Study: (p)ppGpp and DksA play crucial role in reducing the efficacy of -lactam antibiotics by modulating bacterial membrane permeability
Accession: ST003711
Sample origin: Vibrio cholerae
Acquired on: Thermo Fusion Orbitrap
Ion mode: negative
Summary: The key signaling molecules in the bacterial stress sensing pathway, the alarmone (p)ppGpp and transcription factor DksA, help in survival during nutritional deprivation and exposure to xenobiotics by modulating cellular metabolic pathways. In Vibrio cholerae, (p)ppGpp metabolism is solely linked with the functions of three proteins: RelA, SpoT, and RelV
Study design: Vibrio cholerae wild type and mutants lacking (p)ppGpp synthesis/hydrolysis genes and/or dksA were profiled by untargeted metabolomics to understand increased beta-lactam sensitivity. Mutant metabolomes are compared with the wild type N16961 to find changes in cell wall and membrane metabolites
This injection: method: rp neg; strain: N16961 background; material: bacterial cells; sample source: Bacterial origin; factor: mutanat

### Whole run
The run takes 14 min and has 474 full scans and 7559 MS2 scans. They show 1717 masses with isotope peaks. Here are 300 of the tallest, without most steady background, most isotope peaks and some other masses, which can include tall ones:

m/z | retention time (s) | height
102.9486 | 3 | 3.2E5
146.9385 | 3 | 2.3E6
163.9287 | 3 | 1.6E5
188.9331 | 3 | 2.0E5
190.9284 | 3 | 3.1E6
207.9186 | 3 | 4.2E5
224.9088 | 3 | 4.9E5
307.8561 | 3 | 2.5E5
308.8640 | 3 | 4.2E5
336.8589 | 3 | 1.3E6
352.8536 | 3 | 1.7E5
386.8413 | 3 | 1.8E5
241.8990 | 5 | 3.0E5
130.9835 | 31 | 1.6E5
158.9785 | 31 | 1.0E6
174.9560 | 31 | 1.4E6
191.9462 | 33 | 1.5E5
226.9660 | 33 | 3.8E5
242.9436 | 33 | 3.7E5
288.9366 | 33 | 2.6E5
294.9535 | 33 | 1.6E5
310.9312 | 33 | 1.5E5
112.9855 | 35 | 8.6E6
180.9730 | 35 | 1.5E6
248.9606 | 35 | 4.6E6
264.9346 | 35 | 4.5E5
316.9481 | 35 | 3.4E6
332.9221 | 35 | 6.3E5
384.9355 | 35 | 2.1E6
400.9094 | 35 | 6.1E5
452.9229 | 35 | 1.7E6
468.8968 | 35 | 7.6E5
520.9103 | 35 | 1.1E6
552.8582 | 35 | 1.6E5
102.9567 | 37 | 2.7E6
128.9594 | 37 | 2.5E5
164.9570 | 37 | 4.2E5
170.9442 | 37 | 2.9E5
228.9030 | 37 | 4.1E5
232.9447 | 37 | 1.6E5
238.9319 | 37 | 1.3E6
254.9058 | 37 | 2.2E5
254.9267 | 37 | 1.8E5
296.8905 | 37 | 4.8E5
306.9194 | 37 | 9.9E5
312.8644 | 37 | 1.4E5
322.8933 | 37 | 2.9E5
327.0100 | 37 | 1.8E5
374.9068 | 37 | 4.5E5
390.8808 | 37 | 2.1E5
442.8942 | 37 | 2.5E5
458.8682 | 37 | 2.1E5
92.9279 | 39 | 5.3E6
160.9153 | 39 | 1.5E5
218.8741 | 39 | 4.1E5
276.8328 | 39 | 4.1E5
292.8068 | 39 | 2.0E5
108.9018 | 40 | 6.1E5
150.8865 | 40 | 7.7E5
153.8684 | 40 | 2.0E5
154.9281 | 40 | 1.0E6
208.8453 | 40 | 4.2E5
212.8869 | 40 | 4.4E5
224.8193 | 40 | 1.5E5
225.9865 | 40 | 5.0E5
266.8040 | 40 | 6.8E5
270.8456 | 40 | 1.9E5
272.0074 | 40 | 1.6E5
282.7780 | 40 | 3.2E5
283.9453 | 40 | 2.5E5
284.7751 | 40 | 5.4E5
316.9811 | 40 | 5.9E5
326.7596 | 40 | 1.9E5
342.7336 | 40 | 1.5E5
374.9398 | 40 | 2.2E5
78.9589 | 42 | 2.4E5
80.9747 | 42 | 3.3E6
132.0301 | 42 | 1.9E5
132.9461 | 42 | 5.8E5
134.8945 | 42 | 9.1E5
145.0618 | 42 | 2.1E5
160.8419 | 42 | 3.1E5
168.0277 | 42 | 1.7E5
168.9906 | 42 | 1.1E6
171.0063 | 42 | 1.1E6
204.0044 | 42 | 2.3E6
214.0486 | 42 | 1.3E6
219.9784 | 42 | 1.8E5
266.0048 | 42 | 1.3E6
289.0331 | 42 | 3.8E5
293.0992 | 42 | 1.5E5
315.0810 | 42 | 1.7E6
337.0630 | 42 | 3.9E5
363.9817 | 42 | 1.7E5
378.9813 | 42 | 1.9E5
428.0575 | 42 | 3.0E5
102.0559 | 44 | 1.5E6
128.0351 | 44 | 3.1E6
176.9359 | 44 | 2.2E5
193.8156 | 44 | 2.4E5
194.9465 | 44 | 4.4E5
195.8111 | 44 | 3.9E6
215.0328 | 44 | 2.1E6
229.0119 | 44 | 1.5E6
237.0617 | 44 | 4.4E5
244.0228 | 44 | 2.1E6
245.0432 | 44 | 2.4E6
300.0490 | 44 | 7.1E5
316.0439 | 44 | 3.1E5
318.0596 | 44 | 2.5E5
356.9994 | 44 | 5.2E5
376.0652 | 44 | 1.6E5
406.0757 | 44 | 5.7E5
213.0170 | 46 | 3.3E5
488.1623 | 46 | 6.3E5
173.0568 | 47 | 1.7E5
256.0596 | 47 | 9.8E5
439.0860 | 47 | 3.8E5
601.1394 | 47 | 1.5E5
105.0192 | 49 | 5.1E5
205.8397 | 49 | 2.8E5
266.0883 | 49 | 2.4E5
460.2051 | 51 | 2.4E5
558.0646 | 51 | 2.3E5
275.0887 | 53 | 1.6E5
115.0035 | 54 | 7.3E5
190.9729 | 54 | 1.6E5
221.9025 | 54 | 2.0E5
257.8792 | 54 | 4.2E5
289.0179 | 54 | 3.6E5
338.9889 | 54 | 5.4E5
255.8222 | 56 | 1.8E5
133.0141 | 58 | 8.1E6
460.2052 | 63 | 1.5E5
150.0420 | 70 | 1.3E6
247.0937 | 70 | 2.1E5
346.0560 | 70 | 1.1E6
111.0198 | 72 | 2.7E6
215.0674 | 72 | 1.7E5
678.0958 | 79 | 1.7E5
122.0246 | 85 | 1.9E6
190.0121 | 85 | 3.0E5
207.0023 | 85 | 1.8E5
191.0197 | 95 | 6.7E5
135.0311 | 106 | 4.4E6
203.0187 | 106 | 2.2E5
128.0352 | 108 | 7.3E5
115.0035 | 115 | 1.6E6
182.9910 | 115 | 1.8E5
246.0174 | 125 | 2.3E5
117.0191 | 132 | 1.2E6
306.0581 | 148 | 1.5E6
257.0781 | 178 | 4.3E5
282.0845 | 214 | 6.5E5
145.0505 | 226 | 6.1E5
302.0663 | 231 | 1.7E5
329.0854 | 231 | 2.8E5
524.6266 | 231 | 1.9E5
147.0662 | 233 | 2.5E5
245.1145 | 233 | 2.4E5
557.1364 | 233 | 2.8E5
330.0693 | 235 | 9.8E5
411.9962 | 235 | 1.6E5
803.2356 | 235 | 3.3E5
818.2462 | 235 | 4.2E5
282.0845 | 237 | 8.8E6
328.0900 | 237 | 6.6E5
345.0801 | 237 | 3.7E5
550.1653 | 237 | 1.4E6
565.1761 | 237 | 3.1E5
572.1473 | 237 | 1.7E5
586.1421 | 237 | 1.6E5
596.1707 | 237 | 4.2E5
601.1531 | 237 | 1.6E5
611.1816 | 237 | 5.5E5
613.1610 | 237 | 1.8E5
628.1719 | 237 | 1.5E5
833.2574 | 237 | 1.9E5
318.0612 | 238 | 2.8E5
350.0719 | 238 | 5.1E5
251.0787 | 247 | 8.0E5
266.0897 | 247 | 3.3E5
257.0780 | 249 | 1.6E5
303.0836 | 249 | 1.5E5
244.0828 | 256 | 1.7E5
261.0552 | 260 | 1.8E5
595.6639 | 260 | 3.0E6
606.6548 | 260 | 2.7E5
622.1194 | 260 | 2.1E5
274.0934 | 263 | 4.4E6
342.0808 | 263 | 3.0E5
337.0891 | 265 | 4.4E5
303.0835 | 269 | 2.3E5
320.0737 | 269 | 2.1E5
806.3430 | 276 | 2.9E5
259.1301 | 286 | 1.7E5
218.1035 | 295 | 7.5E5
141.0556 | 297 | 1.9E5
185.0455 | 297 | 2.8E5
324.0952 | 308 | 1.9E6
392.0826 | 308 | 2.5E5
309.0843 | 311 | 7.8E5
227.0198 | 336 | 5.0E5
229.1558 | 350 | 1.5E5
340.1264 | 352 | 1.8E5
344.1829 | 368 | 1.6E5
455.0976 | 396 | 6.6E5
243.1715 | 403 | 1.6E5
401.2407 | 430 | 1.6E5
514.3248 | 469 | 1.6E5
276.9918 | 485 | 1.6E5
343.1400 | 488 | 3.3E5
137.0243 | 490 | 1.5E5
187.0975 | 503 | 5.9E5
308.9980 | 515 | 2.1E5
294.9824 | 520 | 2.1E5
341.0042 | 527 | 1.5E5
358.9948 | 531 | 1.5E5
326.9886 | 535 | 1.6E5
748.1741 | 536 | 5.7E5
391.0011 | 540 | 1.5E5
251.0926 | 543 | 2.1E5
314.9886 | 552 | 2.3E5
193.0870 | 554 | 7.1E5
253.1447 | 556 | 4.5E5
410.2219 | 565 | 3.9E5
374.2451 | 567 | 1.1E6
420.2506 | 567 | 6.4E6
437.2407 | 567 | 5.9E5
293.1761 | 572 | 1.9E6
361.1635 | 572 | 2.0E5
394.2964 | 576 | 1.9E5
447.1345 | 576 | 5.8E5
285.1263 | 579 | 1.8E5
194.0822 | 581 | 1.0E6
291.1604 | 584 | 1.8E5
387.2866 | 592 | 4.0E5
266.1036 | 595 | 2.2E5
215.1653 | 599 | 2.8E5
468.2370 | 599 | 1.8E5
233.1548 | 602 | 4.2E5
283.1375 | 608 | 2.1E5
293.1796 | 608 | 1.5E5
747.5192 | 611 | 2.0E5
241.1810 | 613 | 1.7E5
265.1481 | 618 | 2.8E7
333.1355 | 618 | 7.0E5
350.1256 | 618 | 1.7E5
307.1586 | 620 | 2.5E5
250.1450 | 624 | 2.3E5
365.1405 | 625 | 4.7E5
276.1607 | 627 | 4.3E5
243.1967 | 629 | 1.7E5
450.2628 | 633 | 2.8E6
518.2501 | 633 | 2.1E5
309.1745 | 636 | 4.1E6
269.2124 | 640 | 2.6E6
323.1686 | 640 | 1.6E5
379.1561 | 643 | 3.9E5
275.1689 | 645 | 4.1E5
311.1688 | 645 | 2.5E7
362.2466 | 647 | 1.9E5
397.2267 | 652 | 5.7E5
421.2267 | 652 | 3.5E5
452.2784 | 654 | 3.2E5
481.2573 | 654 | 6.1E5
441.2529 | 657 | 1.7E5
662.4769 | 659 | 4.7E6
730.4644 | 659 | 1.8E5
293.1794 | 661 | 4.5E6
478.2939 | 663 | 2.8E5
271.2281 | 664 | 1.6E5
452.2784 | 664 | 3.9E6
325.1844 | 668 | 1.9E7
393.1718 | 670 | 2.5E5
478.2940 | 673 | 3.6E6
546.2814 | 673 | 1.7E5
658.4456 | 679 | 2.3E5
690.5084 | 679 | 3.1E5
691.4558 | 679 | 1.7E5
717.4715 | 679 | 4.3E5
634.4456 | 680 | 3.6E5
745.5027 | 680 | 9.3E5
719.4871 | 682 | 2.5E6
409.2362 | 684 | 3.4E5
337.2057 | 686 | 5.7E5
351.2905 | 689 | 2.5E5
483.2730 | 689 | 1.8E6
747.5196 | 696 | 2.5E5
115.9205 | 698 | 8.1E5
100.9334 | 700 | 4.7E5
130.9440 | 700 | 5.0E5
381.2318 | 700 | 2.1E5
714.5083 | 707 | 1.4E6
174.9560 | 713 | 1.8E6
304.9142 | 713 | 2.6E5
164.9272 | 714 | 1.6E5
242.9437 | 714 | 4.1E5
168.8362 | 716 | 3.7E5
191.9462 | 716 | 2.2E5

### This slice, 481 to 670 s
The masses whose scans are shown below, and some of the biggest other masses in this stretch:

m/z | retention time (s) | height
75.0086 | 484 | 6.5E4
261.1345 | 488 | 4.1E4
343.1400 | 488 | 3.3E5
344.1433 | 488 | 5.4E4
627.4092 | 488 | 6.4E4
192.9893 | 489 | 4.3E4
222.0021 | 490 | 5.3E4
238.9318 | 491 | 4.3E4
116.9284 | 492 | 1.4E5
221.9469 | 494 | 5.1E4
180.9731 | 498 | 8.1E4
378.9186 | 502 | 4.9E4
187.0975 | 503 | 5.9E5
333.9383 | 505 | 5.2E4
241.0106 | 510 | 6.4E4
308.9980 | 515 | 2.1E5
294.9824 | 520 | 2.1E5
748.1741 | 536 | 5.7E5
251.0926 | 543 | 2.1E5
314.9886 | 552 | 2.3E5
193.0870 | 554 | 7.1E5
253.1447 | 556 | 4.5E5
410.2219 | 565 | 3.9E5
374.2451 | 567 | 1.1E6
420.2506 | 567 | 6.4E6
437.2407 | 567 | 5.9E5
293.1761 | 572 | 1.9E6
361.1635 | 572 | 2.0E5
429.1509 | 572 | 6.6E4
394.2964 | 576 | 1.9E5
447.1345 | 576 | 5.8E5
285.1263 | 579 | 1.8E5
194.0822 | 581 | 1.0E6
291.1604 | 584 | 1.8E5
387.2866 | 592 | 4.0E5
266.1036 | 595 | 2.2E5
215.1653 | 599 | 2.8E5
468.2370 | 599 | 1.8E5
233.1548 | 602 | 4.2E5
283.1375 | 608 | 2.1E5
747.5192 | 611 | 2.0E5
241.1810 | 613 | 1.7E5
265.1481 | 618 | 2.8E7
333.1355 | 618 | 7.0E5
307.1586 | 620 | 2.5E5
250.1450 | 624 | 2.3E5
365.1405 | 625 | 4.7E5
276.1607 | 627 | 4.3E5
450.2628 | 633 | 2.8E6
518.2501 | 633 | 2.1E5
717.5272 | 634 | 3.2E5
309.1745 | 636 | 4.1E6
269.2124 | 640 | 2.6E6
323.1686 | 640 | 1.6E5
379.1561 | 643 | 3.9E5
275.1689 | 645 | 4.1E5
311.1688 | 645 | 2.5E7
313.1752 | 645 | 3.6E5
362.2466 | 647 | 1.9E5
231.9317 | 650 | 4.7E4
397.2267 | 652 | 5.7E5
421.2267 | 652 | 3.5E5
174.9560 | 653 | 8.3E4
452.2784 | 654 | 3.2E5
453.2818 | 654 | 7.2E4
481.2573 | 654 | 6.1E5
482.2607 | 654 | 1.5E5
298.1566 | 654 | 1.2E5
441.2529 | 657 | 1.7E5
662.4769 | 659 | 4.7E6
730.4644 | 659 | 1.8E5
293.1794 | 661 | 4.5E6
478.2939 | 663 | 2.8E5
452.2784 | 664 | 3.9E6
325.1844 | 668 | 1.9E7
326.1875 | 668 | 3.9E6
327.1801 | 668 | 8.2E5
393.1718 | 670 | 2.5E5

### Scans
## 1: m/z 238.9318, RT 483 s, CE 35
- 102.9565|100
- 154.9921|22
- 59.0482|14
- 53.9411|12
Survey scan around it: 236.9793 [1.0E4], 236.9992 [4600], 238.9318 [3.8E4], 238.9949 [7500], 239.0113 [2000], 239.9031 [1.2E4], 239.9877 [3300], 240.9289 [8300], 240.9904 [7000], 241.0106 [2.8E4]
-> Reads as inorganic or metal-containing ion.

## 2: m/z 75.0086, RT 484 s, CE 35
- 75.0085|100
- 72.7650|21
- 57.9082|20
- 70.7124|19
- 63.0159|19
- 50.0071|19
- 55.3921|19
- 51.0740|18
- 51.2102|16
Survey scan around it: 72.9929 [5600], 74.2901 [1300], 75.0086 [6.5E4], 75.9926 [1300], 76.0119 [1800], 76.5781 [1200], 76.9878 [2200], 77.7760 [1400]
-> Tentative composition C2H3O3-. A better scan would help confirm this. Some main peaks are unassigned, so the spectrum may be mixed.

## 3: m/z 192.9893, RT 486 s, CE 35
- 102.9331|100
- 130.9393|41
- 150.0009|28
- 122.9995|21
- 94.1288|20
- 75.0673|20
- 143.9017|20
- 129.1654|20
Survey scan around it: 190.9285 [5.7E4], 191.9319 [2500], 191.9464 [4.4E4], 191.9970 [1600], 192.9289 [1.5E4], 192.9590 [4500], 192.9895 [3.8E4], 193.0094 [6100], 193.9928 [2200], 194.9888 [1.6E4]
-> Reads as inorganic or metal-containing ion.

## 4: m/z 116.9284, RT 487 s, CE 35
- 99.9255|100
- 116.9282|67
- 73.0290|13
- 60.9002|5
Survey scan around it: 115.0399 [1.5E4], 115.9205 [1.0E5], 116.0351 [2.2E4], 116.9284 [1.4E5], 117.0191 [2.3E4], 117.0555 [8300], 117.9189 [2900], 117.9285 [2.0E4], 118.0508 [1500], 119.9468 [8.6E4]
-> Reads as inorganic or metal-containing ion. A better scan would help confirm this.

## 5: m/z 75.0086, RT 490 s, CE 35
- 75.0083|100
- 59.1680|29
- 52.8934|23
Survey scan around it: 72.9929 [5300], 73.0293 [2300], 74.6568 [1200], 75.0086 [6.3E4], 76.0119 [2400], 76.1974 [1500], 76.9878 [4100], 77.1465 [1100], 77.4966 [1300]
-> Tentative composition C2H3O3-. A better scan would help confirm this.

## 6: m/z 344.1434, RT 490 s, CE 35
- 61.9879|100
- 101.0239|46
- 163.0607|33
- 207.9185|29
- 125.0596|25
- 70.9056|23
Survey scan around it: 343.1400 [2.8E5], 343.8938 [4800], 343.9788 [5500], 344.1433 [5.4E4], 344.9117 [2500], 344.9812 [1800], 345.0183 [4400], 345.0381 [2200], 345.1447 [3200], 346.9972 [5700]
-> Tentative composition C16H23O8-. The selected precursor is its M+1 isotope peak.

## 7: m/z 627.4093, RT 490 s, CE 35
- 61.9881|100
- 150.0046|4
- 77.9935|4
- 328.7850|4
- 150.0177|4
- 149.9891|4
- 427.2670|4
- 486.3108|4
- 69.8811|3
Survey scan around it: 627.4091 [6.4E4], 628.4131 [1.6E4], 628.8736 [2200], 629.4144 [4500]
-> No annotation.

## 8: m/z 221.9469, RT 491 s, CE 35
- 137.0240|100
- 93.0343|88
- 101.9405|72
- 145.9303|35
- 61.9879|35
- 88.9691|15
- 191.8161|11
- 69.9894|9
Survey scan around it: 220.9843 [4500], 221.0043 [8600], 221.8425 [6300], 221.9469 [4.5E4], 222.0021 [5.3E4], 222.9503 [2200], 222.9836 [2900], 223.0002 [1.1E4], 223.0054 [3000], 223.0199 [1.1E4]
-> Reads as metal adduct ion. The spectrum may be mixed.

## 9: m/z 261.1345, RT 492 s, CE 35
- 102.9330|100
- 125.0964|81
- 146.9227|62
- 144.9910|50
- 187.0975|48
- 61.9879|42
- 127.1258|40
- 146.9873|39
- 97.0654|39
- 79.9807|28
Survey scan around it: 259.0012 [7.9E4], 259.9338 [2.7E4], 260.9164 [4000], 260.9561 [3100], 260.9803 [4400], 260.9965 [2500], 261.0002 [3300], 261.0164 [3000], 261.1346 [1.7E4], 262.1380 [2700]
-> Ion formula C12H21O6-; adduct and structure open. Some main peaks are unassigned, so the spectrum may be mixed. The spectrum may be mixed.

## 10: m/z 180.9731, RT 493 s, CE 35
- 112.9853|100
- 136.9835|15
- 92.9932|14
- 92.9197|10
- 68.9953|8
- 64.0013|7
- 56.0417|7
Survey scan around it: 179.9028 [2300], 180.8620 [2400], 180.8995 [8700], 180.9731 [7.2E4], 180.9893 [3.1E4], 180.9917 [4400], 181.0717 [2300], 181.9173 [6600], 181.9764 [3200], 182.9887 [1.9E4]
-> [M-H+HCOONa]- of C2HF3O2, probably Trifluoroacetic acid, O=C(O)C(F)(F)F. Likely class: Carboxylic acids and derivatives. Another ion of the same compound would help confirm this.
Peak formulas, by exact mass: 68.9953: CF3-; 112.9853: C2F3O2-; 136.9835: C2HF3NaO2-

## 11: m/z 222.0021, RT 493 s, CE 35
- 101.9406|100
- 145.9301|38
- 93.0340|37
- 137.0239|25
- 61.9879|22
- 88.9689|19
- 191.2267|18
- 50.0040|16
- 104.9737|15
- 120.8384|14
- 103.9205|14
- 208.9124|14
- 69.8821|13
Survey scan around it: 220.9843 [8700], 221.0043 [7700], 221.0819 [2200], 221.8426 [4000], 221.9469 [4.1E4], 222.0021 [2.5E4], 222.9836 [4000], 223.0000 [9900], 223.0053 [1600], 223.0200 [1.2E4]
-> Reads as inorganic or metal-containing ion. The spectrum may be mixed.

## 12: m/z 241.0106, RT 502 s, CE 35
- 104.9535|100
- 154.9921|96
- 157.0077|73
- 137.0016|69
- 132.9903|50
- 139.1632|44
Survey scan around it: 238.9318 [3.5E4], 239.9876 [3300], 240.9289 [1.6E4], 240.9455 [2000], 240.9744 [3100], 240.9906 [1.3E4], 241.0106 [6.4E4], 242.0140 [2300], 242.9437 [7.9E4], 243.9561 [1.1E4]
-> Tentative composition C6H4F7O2-. A better scan would help confirm this.
Peak formulas, by exact mass: 137.0016: C5HF4-; 154.9921: C5F5-; 157.0077: C5H2F5-

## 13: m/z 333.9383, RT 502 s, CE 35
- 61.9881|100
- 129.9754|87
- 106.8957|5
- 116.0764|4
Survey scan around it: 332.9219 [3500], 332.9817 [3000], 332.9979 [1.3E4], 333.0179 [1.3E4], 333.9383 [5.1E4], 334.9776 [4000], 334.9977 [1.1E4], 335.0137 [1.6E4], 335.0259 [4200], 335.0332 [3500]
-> Probably not a sample metabolite as such: salt cluster ion, C4H4NO11Na4-. A better scan would help confirm this.

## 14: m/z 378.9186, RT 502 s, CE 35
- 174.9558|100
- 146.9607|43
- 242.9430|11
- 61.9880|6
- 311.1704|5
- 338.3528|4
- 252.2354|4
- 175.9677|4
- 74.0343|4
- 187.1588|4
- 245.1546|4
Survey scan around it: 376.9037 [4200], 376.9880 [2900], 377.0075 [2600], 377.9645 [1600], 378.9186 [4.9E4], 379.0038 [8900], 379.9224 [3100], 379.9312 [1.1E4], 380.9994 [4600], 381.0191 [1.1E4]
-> Reads as inorganic or metal-containing ion.

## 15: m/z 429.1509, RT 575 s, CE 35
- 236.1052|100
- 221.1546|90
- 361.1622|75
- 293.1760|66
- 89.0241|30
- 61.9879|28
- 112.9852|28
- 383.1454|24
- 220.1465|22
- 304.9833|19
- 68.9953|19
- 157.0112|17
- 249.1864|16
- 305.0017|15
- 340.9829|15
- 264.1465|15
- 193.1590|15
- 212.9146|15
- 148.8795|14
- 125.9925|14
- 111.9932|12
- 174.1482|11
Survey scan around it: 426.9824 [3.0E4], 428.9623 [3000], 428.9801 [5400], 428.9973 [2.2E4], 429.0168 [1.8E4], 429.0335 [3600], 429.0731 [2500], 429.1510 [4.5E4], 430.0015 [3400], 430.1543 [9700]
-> No confident match or formula. The spectrum may be mixed.

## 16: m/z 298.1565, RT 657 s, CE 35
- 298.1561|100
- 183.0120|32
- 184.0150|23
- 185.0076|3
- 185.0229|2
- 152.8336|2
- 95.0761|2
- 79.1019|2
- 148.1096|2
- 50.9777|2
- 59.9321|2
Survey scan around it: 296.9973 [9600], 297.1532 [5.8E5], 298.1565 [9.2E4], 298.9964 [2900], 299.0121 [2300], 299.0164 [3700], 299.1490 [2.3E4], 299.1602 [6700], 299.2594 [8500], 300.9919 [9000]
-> Ion C16H25O3S-, likely [M-H]- of C16H26O3S; structure open. The selected precursor is its M+1 isotope peak.

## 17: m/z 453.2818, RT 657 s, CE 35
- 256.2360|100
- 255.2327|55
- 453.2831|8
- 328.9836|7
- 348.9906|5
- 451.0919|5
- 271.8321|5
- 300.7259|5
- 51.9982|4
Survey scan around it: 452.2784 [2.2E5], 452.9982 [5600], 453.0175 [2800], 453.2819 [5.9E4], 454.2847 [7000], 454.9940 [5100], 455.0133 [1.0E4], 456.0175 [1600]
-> Ion formula C21H43NO7P-; adduct and structure open. The selected precursor is its M+1 isotope peak.

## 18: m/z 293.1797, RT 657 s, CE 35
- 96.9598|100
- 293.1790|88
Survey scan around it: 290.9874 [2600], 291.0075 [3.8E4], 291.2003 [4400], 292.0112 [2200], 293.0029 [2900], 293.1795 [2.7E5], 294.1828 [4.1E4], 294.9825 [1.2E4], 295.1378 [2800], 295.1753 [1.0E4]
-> Ion C14H29O4S-, likely [M-H]- of C14H30O4S; structure open. Likely class: Organic sulfuric acids and derivatives.
Peak formulas, by exact mass: 96.9598: HO4S-; 293.1790: C14H29O4S- (precursor)

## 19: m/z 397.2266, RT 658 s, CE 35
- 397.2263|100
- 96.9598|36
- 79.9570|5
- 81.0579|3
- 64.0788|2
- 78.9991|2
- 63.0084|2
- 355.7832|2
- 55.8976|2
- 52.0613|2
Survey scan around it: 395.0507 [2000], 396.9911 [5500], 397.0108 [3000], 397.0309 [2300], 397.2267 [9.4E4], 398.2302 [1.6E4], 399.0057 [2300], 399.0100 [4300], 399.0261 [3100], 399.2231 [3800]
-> Tentative composition C18H37O7S-. Likely class: Organic sulfuric acids and derivatives.
Peak formulas, by exact mass: 63.0084: CH3O3-; 96.9598: HO4S-; 397.2263: C18H37O7S- (precursor)
Structure candidates for C18H38O7S [M-H]-, most likely first: 2-[2-(2-dodecoxyethoxy)ethoxy]ethyl hydrogen sulfate, CCCCCCCCCCCCOCCOCCOCCOS(=O)(=O)O (39%); 1,1,2-triethoxydodecyl hydrogen sulfate, CCCCCCCCCCC(OCC)C(OCC)(OCC)OS(=O)(=O)O (4%); (1-dodecoxy-1,2-diethoxyethyl) hydrogen sulfate, CCCCCCCCCCCCOC(COCC)(OCC)OS(=O)(=O)O (3%); other (54%)

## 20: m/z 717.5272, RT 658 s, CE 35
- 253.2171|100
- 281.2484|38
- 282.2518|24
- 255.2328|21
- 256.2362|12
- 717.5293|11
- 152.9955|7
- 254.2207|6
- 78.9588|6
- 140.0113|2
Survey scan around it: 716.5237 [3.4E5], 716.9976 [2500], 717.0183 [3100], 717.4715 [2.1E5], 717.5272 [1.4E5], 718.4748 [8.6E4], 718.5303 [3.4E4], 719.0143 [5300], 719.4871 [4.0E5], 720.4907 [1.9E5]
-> Tentatively the lipid PE 34:1 (C39H76NO8P, [M-H]-). The selected precursor is its M+1 isotope peak. The spectrum may be mixed.

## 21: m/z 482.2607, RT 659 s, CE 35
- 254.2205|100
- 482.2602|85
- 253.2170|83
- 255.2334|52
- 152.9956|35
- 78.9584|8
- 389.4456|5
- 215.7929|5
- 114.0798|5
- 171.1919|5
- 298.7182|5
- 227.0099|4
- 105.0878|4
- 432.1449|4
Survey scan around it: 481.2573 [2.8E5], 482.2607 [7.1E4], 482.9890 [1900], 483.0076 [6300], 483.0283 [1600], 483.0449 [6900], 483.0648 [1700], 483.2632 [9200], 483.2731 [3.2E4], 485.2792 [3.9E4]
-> Tentative composition C22H42O9P-. Likely class: Glycerophospholipids. The selected precursor is its M+1 isotope peak.

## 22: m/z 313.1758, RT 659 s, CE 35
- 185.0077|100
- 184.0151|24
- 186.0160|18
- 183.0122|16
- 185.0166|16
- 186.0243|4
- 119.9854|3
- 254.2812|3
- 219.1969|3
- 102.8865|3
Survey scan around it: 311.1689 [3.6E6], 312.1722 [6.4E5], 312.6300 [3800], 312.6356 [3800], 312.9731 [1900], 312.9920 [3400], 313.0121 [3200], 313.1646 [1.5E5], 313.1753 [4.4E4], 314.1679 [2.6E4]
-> Tentative composition C17H27O3S-. The selected precursor is its M+2 isotope peak. The spectrum may be mixed.

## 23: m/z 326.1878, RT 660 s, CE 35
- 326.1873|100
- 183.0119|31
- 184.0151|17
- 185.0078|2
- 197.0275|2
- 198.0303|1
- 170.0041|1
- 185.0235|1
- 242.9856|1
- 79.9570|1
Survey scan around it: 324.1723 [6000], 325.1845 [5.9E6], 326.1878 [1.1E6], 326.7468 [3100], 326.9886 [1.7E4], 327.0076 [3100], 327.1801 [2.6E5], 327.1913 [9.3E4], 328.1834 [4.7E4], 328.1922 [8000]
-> Ion C18H29O3S-, likely [M-H]- of C18H30O3S; structure open. The selected precursor is its M+1 isotope peak.

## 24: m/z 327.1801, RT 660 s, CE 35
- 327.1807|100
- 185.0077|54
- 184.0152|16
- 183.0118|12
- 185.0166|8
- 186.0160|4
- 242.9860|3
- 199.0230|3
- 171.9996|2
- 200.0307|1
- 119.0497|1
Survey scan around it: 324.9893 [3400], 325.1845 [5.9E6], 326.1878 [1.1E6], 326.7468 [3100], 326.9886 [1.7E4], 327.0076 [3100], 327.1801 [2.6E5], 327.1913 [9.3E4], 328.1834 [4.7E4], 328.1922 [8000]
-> Tentative composition C18H29O3S-. The selected precursor is its M+2 isotope peak.

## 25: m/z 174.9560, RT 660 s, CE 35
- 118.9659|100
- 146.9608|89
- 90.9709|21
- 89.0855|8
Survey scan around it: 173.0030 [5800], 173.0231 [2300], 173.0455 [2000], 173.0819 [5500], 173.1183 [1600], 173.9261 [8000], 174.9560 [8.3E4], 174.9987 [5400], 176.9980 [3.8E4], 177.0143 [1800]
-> Probably not a sample metabolite as such: calcium adduct ion, CaC3H3O6-.

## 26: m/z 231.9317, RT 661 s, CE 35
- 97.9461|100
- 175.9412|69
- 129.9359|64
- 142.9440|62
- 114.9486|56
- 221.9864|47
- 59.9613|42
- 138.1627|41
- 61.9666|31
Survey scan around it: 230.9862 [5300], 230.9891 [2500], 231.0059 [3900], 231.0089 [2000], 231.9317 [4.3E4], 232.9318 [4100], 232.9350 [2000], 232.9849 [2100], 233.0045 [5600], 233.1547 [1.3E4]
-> Reads as inorganic or metal-containing ion.

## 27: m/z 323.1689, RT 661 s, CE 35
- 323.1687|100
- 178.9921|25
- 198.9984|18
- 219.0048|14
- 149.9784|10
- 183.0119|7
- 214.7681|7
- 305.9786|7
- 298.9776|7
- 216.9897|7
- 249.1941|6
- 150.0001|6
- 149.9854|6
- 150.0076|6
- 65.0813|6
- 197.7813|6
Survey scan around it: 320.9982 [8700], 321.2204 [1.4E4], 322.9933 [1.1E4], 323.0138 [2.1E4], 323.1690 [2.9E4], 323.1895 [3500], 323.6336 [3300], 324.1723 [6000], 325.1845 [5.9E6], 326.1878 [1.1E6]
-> Tentative composition C18H27O3S-. A better scan would help confirm this. The spectrum may be mixed.

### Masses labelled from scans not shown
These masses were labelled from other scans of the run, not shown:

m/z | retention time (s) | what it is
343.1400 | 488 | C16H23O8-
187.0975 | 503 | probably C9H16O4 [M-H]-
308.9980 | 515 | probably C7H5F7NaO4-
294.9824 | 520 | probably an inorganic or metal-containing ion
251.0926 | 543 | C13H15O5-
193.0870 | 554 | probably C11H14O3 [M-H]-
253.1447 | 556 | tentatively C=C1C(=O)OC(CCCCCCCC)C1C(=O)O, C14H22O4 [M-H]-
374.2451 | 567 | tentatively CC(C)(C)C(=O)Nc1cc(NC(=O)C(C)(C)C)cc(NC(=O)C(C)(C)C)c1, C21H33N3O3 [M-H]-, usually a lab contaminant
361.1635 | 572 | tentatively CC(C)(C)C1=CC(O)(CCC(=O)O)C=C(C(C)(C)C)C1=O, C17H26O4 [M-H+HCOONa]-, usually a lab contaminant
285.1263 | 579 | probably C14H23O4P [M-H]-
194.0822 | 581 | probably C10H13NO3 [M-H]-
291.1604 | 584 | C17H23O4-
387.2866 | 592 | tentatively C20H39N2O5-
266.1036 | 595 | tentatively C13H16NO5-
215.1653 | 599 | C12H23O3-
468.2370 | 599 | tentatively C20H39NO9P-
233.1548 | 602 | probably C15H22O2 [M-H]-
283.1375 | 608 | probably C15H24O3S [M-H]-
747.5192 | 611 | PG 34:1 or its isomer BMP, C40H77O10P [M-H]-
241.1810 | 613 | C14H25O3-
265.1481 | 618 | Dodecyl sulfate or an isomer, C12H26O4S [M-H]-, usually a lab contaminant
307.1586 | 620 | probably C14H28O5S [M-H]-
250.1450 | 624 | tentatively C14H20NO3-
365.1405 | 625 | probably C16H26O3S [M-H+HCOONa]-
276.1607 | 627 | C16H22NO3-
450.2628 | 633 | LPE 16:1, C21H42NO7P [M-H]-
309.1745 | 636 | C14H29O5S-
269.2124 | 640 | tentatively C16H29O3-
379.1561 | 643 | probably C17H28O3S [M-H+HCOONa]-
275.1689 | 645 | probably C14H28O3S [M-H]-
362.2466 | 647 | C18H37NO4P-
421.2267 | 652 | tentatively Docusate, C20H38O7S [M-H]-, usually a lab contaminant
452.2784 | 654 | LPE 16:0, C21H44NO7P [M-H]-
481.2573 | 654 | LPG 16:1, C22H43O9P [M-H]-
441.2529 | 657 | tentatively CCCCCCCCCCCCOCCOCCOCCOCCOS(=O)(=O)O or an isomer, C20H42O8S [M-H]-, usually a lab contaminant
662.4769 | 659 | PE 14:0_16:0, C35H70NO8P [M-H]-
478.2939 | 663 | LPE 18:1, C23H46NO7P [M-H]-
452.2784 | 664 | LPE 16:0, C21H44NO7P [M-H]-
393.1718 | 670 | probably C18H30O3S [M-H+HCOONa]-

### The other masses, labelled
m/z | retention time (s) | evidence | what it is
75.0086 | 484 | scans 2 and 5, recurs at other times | tentatively C2H3O3- (the spectrum may be mixed) (perhaps background, or a peak's tail)
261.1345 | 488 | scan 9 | probably C12H21O6- (the spectrum may be mixed)
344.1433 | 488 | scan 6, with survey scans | probably an isotope peak of 343.1400
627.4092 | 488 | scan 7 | not assigned
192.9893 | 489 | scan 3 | probably an inorganic or metal-containing ion
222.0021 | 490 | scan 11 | probably an inorganic or metal-containing ion
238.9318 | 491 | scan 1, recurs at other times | probably an inorganic or metal-containing ion (perhaps background, or a peak's tail)
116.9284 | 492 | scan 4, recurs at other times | probably an inorganic or metal-containing ion (perhaps background, or a peak's tail)
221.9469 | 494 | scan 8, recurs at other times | probably a metal adduct ion (perhaps background, or a peak's tail)
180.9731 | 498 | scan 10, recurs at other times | likely Trifluoroacetic acid, C2HF3O2 [M-H+HCOONa]-, usually a lab contaminant (perhaps background, or a peak's tail)
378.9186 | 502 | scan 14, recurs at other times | probably an inorganic or metal-containing ion (perhaps background, or a peak's tail)
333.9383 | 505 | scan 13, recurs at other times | probably a salt cluster ion (perhaps background, or a peak's tail)
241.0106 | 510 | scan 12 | tentatively C6H4F7O2-
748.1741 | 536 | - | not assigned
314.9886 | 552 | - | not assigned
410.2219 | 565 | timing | probably [M+Cl]- of the molecule that gives 374.2451 (C21H33N3O3), usually a lab contaminant
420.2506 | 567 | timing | probably [M+HCOO]- of the molecule that gives 374.2451 (C21H33N3O3), usually a lab contaminant
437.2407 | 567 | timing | probably [M+NO3]- of the molecule that gives 374.2451 (C21H33N3O3), usually a lab contaminant
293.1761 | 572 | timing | probably [M-H]- of the molecule that gives 361.1635 (tentatively CC(C)(C)C1=CC(O)(CCC(=O)O)C=C(C(C)(C)C)C1=O), usually a lab contaminant
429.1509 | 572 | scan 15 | not assigned
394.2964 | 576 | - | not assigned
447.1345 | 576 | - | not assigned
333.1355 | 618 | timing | probably [M-H+HCOONa]- of the molecule that gives 265.1481 (Dodecyl sulfate or an isomer), usually a lab contaminant
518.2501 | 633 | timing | probably [M-H+HCOONa]- of the molecule that gives 450.2628 (LPE 16:1)
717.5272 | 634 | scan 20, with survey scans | probably an isotope peak of 716.5238
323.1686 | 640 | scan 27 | tentatively C18H27O3S- (the spectrum may be mixed)
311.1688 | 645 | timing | probably [M-H]- of the molecule that gives 379.1561 (C17H28O3S)
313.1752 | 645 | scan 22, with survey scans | probably an isotope peak of 311.1688
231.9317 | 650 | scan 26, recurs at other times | probably an inorganic or metal-containing ion (perhaps background, or a peak's tail)
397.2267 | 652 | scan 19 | tentatively C18H37O7S-
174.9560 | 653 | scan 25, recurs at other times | probably a calcium adduct ion (perhaps background, or a peak's tail)
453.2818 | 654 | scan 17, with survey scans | probably an isotope peak of 452.2784
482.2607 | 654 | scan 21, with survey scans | probably an isotope peak of 481.2573
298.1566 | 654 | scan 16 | perhaps an isotope peak of C16H25O3S-
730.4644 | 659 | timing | probably [M-H+HCOONa]- of the molecule that gives 662.4769 (PE 14:0_16:0)
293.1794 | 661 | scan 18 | probably C14H30O4S [M-H]-
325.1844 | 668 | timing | probably [M-H]- of the molecule that gives 393.1718 (C18H30O3S)
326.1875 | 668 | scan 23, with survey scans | probably an isotope peak of 325.1844
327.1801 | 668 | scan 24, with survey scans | probably an isotope peak of 325.1844

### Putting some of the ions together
- At 567 s, 4 masses probably come from one molecule, tentatively CC(C)(C)C(=O)Nc1cc(NC(=O)C(C)(C)C)cc(NC(=O)C(C)(C)C)c1 (C21H33N3O3), usually a lab contaminant: 374.2451 [M-H]-, 420.2506 [M+HCOO]-, 410.2219 [M+Cl]- and 437.2407 [M+NO3]-.
- At 572 s, 2 masses probably come from one molecule, tentatively CC(C)(C)C1=CC(O)(CCC(=O)O)C=C(C(C)(C)C)C1=O (C17H26O4), usually a lab contaminant: 361.1635 [M-H+HCOONa]- and 293.1761 [M-H]-.
- At 618 s, 2 masses probably come from one molecule, Dodecyl sulfate or an isomer (C12H26O4S), usually a lab contaminant: 265.1481 [M-H]- and 333.1355 [M-H+HCOONa]-.
- At 633 s, 2 masses probably come from one molecule, LPE 16:1 (C21H42NO7P): 450.2628 [M-H]- and 518.2501 [M-H+HCOONa]-.
- At 643 s, 2 masses probably come from one molecule, C17H28O3S: 379.1561 [M-H+HCOONa]- and 311.1688 [M-H]-.
- At 659 s, 2 masses probably come from one molecule, PE 14:0_16:0 (C35H70NO8P): 662.4769 [M-H]- and 730.4644 [M-H+HCOONa]-.
- At 670 s, 2 masses probably come from one molecule, C18H30O3S: 393.1718 [M-H+HCOONa]- and 325.1844 [M-H]-.